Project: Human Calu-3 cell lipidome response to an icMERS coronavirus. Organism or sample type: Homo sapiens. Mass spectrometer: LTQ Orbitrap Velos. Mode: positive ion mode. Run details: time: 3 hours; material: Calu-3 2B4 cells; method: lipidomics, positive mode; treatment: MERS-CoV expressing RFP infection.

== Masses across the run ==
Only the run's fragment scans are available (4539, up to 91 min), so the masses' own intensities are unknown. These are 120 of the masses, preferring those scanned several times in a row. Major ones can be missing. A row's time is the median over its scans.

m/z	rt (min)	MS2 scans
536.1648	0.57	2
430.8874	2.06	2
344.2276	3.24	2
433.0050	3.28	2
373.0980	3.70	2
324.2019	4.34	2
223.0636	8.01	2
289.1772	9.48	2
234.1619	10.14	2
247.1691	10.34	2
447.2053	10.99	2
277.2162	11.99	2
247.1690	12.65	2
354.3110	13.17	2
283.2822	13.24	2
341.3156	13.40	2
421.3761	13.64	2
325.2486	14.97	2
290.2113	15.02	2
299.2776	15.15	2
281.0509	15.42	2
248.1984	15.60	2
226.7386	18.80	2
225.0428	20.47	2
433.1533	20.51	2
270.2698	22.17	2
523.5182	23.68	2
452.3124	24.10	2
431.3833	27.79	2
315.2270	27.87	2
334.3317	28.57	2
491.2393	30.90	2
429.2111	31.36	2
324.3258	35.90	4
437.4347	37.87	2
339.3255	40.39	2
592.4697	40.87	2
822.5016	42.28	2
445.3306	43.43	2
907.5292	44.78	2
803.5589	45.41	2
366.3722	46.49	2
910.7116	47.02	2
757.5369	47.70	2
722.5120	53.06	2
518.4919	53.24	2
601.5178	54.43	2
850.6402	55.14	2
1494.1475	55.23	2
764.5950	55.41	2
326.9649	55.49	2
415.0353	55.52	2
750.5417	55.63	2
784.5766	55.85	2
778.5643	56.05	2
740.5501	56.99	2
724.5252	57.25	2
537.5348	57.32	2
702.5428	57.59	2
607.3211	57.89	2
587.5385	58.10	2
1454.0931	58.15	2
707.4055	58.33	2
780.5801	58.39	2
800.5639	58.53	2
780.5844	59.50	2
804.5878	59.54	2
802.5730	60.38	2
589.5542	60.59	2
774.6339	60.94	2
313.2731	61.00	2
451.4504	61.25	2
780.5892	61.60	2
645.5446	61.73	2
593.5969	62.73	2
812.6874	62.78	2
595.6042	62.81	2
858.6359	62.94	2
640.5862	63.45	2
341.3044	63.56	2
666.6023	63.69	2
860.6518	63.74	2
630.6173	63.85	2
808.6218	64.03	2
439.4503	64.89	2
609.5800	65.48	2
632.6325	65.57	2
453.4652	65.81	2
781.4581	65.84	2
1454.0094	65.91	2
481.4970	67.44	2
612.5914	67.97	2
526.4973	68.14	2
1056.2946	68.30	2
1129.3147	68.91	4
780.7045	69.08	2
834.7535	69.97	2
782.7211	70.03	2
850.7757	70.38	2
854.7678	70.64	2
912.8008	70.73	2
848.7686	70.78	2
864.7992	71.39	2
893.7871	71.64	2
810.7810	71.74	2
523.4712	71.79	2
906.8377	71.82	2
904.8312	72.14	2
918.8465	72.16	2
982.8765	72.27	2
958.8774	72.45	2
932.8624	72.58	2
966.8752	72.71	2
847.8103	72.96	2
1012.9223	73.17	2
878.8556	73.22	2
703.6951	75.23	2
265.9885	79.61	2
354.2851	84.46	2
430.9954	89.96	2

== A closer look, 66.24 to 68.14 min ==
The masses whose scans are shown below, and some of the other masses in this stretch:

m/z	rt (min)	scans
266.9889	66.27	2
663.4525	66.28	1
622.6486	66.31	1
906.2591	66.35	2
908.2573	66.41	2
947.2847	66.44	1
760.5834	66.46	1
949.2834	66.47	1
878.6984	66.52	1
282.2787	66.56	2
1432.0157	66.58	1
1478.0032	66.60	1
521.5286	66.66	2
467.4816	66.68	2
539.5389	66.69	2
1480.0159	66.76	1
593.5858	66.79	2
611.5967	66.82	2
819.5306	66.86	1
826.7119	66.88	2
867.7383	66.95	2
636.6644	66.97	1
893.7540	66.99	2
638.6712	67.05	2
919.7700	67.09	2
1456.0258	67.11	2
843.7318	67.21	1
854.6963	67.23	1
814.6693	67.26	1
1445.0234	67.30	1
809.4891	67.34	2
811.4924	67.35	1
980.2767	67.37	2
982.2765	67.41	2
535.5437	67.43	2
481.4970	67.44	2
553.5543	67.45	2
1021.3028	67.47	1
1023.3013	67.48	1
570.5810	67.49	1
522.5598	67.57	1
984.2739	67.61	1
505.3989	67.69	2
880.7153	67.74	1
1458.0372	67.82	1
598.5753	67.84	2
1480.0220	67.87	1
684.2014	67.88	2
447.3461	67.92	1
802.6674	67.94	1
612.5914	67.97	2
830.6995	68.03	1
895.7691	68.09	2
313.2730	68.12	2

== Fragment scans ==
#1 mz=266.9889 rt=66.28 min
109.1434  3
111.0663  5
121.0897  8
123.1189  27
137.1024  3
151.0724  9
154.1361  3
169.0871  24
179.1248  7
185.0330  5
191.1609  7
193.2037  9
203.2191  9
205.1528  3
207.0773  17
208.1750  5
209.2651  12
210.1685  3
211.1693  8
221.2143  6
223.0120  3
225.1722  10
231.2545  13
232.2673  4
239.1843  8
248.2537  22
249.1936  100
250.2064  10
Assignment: Reads as inorganic or metal-containing ion. This scan alone may not settle the call.

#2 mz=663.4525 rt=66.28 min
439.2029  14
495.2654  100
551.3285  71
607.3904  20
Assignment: Likely Tris(2,4-di-tert-butylphenyl)phosphate, CC(C)(C)c1ccc(OP(=O)(Oc2ccc(C(C)(C)C)cc2C(C)(C)C)Oc2ccc(C(C)(C)C)cc2C(C)(C)C)c(C(C)(C)C)c1 or a close isomer (C42H63O4P, [M+H]+). Class: Organic phosphoric acids and derivatives.
Structure candidates for C42H63O4P [M+H]+, most likely first: Tris(2,4-di-tert-butylphenyl)phosphate, CC(C)(C)c1ccc(OP(=O)(Oc2ccc(C(C)(C)C)cc2C(C)(C)C)Oc2ccc(C(C)(C)C)cc2C(C)(C)C)c(C(C)(C)C)c1 40% | tris(3,5-ditert-butylphenyl) phosphate, CC(C)(C)c1cc(OP(=O)(Oc2cc(C(C)(C)C)cc(C(C)(C)C)c2)Oc2cc(C(C)(C)C)cc(C(C)(C)C)c2)cc(C(C)(C)C)c1 4% | not listed 56%
Annotated peaks: 439.2029 = C26H32O4P+ | 495.2654 = C30H40O4P+ | 551.3285 = C34H48O4P+ | 607.3904 = C38H56O4P+ (C4H8 lost)

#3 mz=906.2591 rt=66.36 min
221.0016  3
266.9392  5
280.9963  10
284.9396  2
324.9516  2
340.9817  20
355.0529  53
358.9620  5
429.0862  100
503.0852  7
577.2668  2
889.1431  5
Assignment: Reads as siloxane background ion. This scan alone may not settle the call.

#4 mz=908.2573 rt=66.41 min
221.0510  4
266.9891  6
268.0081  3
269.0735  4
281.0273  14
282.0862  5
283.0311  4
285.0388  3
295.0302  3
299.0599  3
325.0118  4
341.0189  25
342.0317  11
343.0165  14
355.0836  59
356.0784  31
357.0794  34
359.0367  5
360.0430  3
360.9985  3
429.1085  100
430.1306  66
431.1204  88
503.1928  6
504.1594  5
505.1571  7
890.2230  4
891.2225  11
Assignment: Reads as siloxane background ion. This scan alone may not settle the call.

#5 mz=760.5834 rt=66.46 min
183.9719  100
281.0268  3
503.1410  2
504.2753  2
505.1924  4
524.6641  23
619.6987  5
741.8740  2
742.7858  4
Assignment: Tentative composition C42H83NO8P+. This scan alone may not settle the call. Some main peaks are unassigned, so the spectrum may be mixed.

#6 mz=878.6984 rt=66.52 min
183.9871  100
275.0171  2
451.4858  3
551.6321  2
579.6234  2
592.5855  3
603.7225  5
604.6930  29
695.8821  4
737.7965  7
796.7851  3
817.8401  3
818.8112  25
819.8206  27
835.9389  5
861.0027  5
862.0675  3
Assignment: Tentative composition C52H97NO7P+.

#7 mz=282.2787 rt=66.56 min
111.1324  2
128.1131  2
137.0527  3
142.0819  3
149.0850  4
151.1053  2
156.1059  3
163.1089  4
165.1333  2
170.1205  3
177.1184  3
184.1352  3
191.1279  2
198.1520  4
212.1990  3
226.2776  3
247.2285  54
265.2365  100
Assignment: Tentative composition C18H36NO+. Some main peaks are unassigned, so the spectrum may be mixed.

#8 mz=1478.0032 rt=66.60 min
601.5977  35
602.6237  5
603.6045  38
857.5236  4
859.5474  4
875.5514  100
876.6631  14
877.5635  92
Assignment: Tentative composition C81H148NaO17P2+. This scan alone may not settle the call. Some main peaks are unassigned, so the spectrum may be mixed.

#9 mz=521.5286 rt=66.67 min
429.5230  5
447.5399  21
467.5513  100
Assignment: Tentative composition C35H69O2+. This ion alone may not settle the call. Some main peaks are unassigned, so the spectrum may be mixed.

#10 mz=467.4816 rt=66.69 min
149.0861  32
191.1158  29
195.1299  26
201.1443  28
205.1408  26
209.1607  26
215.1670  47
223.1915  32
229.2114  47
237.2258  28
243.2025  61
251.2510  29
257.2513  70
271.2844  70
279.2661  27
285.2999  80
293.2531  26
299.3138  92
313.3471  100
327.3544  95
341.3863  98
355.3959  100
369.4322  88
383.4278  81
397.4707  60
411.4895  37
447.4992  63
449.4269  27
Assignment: Tentative composition C31H63O2+. This scan alone may not settle the call. Some main peaks are unassigned, so the spectrum may be mixed.

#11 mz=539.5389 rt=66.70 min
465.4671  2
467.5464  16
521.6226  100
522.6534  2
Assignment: Tentative composition C35H71O3+. This ion alone may not settle the call. Some main peaks are unassigned, so the spectrum may be mixed.

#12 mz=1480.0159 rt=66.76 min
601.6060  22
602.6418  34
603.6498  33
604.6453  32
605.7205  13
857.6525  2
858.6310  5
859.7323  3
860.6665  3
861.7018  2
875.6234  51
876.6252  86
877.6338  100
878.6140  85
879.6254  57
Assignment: Tentative composition C81H148NaO17P2+. What was isolated is the M+2 isotope of that ion.

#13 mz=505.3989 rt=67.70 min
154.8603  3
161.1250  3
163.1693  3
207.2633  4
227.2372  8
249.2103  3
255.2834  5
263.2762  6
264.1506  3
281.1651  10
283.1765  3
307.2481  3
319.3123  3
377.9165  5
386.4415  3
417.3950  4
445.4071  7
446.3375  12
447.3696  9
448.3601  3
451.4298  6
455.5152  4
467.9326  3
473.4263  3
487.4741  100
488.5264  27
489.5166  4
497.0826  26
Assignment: Tentative composition C30H53N2O4+. This scan alone may not settle the call.

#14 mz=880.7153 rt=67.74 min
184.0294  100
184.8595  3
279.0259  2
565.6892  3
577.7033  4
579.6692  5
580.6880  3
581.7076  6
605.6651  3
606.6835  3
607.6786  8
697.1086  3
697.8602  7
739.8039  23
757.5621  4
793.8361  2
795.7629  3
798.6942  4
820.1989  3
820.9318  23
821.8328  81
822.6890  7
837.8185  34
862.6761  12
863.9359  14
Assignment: Tentative composition C50H100NNaO7P+. This ion alone may not settle the call.

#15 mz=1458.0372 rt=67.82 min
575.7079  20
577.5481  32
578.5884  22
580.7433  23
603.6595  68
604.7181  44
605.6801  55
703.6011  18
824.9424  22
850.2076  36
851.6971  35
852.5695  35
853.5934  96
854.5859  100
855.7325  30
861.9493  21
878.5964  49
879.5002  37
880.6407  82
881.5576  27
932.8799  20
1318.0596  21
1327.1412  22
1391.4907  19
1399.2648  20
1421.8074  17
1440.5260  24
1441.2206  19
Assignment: Tentative composition C81H151O17P2+. This ion alone may not settle the call. Some main peaks are unassigned, so the spectrum may be mixed.

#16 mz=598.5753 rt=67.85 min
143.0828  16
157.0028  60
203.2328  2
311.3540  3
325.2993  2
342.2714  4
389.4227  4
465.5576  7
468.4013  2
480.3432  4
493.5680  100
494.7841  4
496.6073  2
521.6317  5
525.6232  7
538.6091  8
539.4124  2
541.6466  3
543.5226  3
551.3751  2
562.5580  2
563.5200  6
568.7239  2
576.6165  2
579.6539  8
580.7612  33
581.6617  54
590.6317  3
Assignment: Tentative composition C37H76NO4+.

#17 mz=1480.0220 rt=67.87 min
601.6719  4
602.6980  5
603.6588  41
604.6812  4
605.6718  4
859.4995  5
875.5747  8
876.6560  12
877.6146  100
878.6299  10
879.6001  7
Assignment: Tentative composition C81H150NaO17P2+. This scan alone may not settle the call. Some main peaks are unassigned, so the spectrum may be mixed.

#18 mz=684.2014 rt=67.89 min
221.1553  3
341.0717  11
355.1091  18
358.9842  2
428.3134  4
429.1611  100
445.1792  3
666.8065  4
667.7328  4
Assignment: Reads as siloxane background ion. This scan alone may not settle the call.

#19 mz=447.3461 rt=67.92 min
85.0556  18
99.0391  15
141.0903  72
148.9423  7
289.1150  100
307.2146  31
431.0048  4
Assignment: Tentative composition C28H47O4+. Some main peaks are unassigned, so the spectrum may be mixed.

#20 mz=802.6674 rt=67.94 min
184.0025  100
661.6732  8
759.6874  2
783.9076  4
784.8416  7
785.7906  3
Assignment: Tentative composition C46H93NO7P+. This scan alone may not settle the call.

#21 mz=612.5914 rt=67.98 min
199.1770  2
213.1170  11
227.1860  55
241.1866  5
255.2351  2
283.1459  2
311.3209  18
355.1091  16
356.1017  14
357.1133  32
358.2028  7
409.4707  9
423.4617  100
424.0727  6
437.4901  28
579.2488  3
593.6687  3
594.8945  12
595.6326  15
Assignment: Tentative composition C38H78NO4+.

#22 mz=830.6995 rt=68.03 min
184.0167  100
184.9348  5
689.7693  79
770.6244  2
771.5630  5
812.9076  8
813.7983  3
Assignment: Tentatively the lipid PC O-40:1 (C48H96NO7P, [M+H]+). This ion alone may not settle the call.
Annotated peaks: 184.0167 = C7H7NO3P+

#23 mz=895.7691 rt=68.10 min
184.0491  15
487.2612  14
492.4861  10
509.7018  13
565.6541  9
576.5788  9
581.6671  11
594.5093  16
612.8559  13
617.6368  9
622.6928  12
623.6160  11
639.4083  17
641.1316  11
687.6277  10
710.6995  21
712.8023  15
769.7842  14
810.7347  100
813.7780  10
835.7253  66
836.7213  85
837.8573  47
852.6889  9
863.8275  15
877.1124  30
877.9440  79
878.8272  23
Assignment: Tentative composition C53H103N2O8+. This ion alone may not settle the call.

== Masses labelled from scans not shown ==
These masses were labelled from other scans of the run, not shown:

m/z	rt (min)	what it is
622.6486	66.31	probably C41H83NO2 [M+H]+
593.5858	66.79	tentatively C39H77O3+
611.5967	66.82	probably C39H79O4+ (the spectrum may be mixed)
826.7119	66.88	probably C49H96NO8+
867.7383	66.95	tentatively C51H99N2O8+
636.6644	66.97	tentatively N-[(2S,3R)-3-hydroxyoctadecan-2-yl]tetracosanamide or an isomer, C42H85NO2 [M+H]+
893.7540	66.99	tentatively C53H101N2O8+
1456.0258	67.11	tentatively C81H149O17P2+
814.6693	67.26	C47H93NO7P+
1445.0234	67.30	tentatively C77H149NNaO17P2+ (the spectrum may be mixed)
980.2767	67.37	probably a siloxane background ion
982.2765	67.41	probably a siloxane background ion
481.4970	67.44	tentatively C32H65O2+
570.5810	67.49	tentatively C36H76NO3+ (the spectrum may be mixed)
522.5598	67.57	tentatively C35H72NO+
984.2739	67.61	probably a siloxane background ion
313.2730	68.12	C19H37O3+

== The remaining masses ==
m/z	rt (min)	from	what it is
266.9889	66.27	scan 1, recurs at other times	probably an inorganic or metal-containing ion (perhaps background, or a peak's tail)
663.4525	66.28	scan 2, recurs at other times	likely Tris(2,4-di-tert-butylphenyl)phosphate or an isomer, C42H63O4P [M+H]+, usually a lab contaminant (perhaps background, or a peak's tail)
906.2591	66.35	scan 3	probably a siloxane background ion
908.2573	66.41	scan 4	probably a siloxane background ion
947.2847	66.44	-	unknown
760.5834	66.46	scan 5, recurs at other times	tentatively C42H83NO8P+ (the spectrum may be mixed) (perhaps background, or a peak's tail)
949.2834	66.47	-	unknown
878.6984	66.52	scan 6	tentatively C52H97NO7P+
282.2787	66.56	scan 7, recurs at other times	tentatively C18H36NO+ (the spectrum may be mixed) (perhaps background, or a peak's tail)
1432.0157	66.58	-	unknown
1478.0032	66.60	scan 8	tentatively C81H148NaO17P2+ (the spectrum may be mixed)
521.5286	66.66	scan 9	tentatively C35H69O2+ (the spectrum may be mixed)
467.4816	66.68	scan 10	tentatively C31H63O2+ (the spectrum may be mixed)
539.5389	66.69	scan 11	tentatively C35H71O3+ (the spectrum may be mixed)
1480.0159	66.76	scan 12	perhaps an isotope peak of C81H148NaO17P2+
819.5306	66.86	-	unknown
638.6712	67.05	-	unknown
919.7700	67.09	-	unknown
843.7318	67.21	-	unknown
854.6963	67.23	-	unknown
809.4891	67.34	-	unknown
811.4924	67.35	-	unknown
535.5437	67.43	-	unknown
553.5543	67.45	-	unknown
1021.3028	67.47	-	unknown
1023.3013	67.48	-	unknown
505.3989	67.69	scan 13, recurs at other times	tentatively C30H53N2O4+ (perhaps background, or a peak's tail)
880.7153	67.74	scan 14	tentatively C50H100NNaO7P+
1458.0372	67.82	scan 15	tentatively C81H151O17P2+ (the spectrum may be mixed)
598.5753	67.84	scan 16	tentatively C37H76NO4+
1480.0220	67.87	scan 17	tentatively C81H150NaO17P2+ (the spectrum may be mixed)
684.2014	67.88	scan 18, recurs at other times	probably a siloxane background ion (perhaps background, or a peak's tail)
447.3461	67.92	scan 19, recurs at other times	tentatively C28H47O4+ (the spectrum may be mixed) (perhaps background, or a peak's tail)
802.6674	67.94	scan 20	tentatively C46H93NO7P+
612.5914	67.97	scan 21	tentatively C38H78NO4+
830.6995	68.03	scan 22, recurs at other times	tentatively PC O-40:1, C48H96NO7P [M+H]+ (perhaps background, or a peak's tail)
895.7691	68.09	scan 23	tentatively C53H103N2O8+